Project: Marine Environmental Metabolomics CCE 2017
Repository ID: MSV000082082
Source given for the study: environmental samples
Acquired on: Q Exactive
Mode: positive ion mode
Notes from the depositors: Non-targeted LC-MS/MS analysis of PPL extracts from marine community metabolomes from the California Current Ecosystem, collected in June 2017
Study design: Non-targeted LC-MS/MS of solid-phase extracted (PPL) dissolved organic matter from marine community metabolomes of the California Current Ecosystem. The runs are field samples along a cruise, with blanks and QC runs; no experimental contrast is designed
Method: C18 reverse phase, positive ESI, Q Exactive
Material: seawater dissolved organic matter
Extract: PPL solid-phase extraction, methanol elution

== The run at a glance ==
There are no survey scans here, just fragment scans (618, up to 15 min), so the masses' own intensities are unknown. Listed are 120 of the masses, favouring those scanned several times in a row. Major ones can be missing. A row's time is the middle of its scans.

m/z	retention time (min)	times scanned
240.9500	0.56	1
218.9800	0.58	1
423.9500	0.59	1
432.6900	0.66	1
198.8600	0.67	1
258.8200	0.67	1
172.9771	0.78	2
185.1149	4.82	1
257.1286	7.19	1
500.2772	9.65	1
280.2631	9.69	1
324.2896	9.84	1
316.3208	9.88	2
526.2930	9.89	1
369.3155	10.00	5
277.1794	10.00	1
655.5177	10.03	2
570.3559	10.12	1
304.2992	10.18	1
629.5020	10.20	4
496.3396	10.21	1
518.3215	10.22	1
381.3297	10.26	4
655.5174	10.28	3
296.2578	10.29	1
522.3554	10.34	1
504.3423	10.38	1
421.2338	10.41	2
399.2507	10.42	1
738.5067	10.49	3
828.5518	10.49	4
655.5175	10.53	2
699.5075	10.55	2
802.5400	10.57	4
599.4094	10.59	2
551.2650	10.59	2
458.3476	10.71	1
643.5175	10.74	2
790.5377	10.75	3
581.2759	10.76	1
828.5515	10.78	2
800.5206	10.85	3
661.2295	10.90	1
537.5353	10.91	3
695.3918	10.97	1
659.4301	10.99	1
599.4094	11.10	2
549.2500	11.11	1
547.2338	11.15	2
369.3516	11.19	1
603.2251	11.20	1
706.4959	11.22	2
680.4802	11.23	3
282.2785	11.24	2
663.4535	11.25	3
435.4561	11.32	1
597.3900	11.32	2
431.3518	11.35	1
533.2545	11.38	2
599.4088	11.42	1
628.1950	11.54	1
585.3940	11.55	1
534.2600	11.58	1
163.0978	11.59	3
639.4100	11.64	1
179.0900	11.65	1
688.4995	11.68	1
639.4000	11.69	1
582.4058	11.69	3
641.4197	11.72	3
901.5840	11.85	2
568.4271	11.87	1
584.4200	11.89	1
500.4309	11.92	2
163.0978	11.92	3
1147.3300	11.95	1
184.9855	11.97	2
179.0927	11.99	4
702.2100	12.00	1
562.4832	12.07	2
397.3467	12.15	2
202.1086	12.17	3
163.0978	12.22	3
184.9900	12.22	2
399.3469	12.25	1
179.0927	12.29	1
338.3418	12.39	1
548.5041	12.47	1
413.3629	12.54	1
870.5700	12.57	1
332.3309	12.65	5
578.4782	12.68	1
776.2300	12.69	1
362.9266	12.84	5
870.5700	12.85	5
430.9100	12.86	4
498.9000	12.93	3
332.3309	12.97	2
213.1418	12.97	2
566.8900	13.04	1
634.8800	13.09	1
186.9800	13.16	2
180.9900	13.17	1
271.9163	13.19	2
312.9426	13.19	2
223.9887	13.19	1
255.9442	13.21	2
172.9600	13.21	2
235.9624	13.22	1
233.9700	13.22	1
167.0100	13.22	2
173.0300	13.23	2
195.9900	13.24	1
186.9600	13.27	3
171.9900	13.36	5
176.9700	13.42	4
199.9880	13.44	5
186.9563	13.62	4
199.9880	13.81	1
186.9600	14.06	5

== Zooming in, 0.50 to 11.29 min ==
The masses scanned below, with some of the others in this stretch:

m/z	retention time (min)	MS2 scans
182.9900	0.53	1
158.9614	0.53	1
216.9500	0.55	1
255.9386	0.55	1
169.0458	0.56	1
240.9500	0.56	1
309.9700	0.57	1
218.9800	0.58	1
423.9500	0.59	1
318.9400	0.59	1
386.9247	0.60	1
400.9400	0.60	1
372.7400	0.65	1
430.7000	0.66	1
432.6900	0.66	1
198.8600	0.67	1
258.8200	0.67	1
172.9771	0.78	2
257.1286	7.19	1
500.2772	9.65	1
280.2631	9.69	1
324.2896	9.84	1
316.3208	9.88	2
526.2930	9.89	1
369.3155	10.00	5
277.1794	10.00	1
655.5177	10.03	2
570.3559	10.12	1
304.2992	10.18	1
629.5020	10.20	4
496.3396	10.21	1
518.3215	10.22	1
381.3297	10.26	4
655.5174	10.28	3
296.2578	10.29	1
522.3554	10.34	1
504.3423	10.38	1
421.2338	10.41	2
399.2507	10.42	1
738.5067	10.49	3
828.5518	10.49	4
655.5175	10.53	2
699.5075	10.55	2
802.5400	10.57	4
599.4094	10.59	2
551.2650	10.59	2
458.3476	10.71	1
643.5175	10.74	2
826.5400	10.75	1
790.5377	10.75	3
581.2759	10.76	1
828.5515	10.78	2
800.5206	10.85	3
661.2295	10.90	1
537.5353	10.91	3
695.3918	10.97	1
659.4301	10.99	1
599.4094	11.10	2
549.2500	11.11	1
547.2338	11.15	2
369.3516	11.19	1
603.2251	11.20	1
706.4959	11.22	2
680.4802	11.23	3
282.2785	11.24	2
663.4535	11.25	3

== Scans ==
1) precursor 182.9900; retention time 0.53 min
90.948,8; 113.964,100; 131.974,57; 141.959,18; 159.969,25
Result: Reads as inorganic or metal-containing ion. Estimated probability 0.80.

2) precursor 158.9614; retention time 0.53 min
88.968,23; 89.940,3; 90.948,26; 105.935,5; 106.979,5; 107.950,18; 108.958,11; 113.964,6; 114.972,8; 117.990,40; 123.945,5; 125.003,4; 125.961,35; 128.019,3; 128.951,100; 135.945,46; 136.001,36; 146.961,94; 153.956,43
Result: Reads as salt cluster ion. Estimated probability 0.80.

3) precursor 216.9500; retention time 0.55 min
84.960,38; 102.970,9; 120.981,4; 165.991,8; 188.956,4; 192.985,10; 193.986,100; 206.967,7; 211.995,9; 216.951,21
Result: Reads as inorganic or metal-containing ion. Estimated probability 0.80.

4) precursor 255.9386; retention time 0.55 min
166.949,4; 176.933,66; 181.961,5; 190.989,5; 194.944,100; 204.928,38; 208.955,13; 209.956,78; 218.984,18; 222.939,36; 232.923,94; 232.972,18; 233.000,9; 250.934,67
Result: Reads as inorganic or metal-containing ion. Estimated probability 0.80.

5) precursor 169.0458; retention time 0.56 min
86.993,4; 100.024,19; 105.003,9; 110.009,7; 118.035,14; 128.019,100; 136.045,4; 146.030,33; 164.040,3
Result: Likely magnesium adduct ion: MgC5H9N2O3+. Estimated probability 0.93.

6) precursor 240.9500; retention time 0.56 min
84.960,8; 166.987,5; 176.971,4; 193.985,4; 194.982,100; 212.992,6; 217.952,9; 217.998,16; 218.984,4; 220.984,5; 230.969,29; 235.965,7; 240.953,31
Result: Reads as inorganic or metal-containing ion. Estimated probability 0.80.

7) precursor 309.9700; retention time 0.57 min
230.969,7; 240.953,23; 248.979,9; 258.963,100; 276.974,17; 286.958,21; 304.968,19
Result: Reads as inorganic or metal-containing ion. Estimated probability 0.80.

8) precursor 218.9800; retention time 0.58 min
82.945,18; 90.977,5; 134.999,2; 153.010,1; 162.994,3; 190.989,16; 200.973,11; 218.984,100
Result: Reads as inorganic or metal-containing ion. Estimated probability 0.80.

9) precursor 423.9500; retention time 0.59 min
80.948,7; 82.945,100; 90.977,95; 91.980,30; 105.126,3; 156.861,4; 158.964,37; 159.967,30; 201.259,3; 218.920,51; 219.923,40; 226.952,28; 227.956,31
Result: Reads as inorganic or metal-containing ion. Estimated probability 0.80.

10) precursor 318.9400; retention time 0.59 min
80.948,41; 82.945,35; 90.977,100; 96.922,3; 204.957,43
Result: Reads as inorganic or metal-containing ion. Estimated probability 0.80.

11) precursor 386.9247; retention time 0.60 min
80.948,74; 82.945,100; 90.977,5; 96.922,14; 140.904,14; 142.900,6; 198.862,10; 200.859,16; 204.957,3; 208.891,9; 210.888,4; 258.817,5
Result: Reads as inorganic or metal-containing ion. Estimated probability 0.80.

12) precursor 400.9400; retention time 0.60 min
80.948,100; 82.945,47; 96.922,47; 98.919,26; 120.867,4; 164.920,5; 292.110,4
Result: Reads as inorganic or metal-containing ion. Estimated probability 0.80.

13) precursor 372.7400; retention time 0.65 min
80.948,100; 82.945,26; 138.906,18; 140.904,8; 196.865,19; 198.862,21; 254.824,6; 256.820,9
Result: Reads as inorganic or metal-containing ion. Estimated probability 0.80.

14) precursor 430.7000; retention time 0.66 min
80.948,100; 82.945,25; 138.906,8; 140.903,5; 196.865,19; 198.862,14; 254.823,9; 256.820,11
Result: Reads as inorganic or metal-containing ion. Estimated probability 0.80.

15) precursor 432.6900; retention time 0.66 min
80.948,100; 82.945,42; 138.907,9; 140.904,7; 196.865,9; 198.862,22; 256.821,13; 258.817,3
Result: Reads as inorganic or metal-containing ion. Estimated probability 0.80.

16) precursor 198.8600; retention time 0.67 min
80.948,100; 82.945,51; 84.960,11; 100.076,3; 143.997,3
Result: Reads as inorganic or metal-containing ion. Estimated probability 0.80.

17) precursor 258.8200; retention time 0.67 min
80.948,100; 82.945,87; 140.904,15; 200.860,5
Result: Ion formula probably C4HCl6+. Some main peaks are unassigned, so the spectrum may be mixed.

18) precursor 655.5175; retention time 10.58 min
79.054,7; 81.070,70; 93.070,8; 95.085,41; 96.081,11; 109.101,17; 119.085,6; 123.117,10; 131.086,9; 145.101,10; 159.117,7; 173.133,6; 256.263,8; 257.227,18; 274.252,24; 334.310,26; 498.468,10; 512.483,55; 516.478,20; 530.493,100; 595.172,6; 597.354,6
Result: Formula candidates: C37H72N2O5P+ 0.15. Fragments with one fitting formula: 173.133 C13H17+, 159.117 C12H15+, 145.101 C11H13+, 131.086 C10H11+, 123.117 C9H15+, 119.085 C9H11+, 109.101 C8H13+, 96.081 C6H10N+, 95.085 C7H11+, 93.070 C7H9+, 81.070 C6H9+, 79.054 C6H7+.

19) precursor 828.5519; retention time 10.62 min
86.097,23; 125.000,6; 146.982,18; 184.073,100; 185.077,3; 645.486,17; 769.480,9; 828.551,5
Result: Ion formula probably C46H80NNaO8P+. Estimated probability 0.85. Class: Glycerophospholipids.
Peaks:
86.097: C5H12N+
146.982: C2H5NaO4P+
769.480: C43H71NaO8P+ loss of C3H9N
828.551: C46H80NNaO8P+ precursor

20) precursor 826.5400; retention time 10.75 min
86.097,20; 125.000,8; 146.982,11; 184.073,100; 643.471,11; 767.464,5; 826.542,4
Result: A weak lead: PC 40:10, C48H76NO8P, [M+H]+. This ion alone may not settle the call. Estimated probability 0.68.
Peaks:
86.097: C5H12N+
125.000: C2H6O4P+
184.073: C5H15NO4P+
767.464: C45H68O8P+ loss of C3H9N
826.542: C48H77NO8P+ precursor

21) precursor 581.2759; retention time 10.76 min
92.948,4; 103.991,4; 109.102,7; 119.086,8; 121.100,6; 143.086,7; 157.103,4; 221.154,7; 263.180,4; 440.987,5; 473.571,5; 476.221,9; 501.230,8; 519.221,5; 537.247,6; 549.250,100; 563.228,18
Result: Losses from the precursor: CH4O to 549.250. Fragments with one fitting formula: 143.086 C11H11+, 119.086 C9H11+, 109.102 C8H13+.

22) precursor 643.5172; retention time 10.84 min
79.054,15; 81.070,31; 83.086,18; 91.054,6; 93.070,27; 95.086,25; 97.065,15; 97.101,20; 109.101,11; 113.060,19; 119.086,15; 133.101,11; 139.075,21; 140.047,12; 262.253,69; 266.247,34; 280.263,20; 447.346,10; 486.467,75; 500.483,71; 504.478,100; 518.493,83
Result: C36H72N2O5P+; most likely C36H71N2O5P as [M+H]+. No structure assigned. Estimated probability 0.76.
Peaks:
79.054: C6H7+
81.070: C6H9+
83.086: C6H11+
91.054: C7H7+
93.070: C7H9+
95.086: C7H11+
97.065: C6H9O+
97.101: C7H13+
109.101: C8H13+
113.060: C6H9O2+
119.086: C9H11+
133.101: C10H13+
139.075: C8H11O2+
140.047: C3H11NO3P+
262.253: C18H32N+
266.247: C17H32NO+
280.263: C18H34NO+
486.467: C33H60NO+
500.483: C34H62NO+
504.478: C33H62NO2+
518.493: C34H64NO2+

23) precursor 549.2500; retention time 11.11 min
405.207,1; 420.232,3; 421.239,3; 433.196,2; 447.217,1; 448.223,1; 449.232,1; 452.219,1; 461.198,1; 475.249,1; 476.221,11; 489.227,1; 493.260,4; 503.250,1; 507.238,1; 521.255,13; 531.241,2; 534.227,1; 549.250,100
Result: Formula candidates: C33H33N4O4+ 0.43. Losses from the precursor: H2O to 531.241, CO to 521.255.

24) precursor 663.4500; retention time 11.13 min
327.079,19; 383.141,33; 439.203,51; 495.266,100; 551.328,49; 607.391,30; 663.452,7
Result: [M+H]+ of C42H63O4P, probably Tris(2,4-di-tert-butylphenyl)phosphate, CC(C)(C)c1ccc(OP(=O)(Oc2ccc(C(C)(C)C)cc2C(C)(C)C)Oc2ccc(C(C)(C)C)cc2C(C)(C)C)c(C(C)(C)C)c1. Estimated probability 0.78. Class: Organic phosphoric acids and derivatives.
Peaks:
327.079: C18H16O4P+
383.141: C22H24O4P+
439.203: C26H32O4P+
495.266: C30H40O4P+
551.328: C34H48O4P+
607.391: C38H56O4P+ loss of C4H8
663.452: C42H64O4P+ precursor
Possible structures for C42H63O4P [M+H]+ (probability):
Tris(2,4-di-tert-butylphenyl)phosphate, CC(C)(C)c1ccc(OP(=O)(Oc2ccc(C(C)(C)C)cc2C(C)(C)C)Oc2ccc(C(C)(C)C)cc2C(C)(C)C)c(C(C)(C)C)c1 (78%)
tris(3,5-ditert-butylphenyl) phosphate, CC(C)(C)c1cc(OP(=O)(Oc2cc(C(C)(C)C)cc(C(C)(C)C)c2)Oc2cc(C(C)(C)C)cc(C(C)(C)C)c2)cc(C(C)(C)C)c1 (4%)
not listed (18%)

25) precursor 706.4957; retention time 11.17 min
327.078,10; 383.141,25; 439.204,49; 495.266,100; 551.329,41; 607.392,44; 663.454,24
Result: Formula candidates: C44H69NO4P+ 0.15.

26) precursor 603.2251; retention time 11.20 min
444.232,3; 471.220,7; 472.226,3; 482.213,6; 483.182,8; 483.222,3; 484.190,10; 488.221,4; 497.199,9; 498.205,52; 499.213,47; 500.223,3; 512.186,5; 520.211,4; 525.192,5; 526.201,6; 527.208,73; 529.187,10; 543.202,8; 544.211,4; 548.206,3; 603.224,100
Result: Ion formula probably C35H31N4O6+. Estimated probability 0.57.
Peaks:
444.232: C32H30NO+
471.220: C33H29NO2+•
482.213: C34H28NO2+
484.190: C33H26NO3+
500.223: C34H30NO3+
512.186: C34H26NO4+ loss of CH5N3O2
525.192: C33H25N4O3+ loss of C2H6O3
527.208: C33H27N4O3+ loss of C2H4O3
529.187: C32H25N4O4+ loss of C3H6O2
543.202: C33H27N4O4+ loss of C2H4O2
603.224: C35H31N4O6+ precursor
Possible structures for C35H30N4O6 [M+H]+ (probability):
C=CC1=C(C)C2=NC1=CC1=C(C)C3=C(O)C(O)(C(=O)OC)C(=C4N=C(C=c5[nH]c(c(C=C)c5C)=C2)C(C)=C4C=CC(=O)O)C3=N1 (46%)
not listed (54%)

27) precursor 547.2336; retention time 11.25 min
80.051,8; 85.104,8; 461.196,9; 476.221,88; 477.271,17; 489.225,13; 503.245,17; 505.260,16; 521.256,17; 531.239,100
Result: Ion formula probably C33H31N4O4+. A better scan would help confirm this.

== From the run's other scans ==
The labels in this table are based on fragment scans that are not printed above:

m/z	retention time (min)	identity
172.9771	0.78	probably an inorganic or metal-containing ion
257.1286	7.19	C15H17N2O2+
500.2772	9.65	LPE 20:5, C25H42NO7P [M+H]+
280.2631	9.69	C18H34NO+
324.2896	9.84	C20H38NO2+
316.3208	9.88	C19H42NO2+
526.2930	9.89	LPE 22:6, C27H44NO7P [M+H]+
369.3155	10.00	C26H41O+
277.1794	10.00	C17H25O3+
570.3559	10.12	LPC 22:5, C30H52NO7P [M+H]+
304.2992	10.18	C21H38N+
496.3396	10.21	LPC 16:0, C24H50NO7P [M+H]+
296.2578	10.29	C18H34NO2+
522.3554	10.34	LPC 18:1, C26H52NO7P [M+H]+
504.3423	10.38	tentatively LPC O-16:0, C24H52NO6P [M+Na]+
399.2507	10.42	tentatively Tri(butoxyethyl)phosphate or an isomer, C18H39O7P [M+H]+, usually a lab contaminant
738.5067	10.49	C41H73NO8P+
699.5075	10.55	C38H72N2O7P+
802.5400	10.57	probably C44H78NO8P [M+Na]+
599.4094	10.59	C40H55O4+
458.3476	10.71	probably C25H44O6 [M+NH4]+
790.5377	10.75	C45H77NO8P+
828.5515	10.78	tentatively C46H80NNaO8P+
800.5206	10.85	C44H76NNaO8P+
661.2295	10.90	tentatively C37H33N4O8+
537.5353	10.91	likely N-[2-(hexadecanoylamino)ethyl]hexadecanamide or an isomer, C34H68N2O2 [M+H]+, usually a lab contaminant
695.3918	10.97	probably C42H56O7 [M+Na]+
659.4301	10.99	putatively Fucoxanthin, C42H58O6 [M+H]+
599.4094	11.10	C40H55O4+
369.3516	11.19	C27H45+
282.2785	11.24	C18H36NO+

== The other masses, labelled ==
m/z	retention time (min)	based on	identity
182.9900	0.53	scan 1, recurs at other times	probably an inorganic or metal-containing ion (perhaps background, or a peak's tail)
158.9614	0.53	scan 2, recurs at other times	probably a salt cluster ion (perhaps background, or a peak's tail)
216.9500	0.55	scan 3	probably an inorganic or metal-containing ion
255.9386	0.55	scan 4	probably an inorganic or metal-containing ion
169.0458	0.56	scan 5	probably a magnesium adduct ion
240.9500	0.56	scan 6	probably an inorganic or metal-containing ion
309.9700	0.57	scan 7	probably an inorganic or metal-containing ion
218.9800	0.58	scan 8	probably an inorganic or metal-containing ion
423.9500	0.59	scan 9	probably an inorganic or metal-containing ion
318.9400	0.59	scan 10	probably an inorganic or metal-containing ion
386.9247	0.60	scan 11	probably an inorganic or metal-containing ion
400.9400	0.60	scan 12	probably an inorganic or metal-containing ion
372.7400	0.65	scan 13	probably an inorganic or metal-containing ion
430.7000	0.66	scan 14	probably an inorganic or metal-containing ion
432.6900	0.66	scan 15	probably an inorganic or metal-containing ion
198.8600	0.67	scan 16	probably an inorganic or metal-containing ion
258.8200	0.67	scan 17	tentatively C4HCl6+ (the spectrum may be mixed)
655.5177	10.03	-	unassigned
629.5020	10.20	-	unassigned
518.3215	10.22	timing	probably [M+Na]+ of the molecule that gives 496.3396 (LPC 16:0)
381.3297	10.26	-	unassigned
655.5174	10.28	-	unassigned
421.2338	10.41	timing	probably [M+Na]+ of the molecule that gives 399.2507 (tentatively Tri(butoxyethyl)phosphate or an isomer), usually a lab contaminant
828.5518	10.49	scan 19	tentatively C46H80NNaO8P+
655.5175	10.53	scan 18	unassigned
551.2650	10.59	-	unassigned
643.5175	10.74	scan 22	probably C36H71N2O5P [M+H]+
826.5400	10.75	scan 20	tentatively PC 40:10, C48H76NO8P [M+H]+
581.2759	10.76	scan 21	unassigned
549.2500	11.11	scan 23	unassigned
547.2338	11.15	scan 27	tentatively C33H31N4O4+
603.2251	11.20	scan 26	tentatively C35H31N4O6+
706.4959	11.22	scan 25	unassigned
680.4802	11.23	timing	probably [M+NH4]+ of the molecule that gives 663.4535 (likely Tris(2,4-di-tert-butylphenyl)phosphate), usually a lab contaminant
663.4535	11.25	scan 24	likely Tris(2,4-di-tert-butylphenyl)phosphate, C42H63O4P [M+H]+, usually a lab contaminant

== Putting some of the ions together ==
- At 10.21 min, 2 masses probably come from one molecule, LPC 16:0 (C24H50NO7P): 496.3396 [M+H]+ and 518.3215 [M+Na]+.
- At 10.42 min, 2 masses probably come from one molecule, tentatively Tri(butoxyethyl)phosphate or an isomer (C18H39O7P), usually a lab contaminant: 399.2507 [M+H]+ and 421.2338 [M+Na]+.
- At 11.25 min, 2 masses probably come from one molecule, likely Tris(2,4-di-tert-butylphenyl)phosphate (C42H63O4P), usually a lab contaminant: 663.4535 [M+H]+ and 680.4802 [M+NH4]+.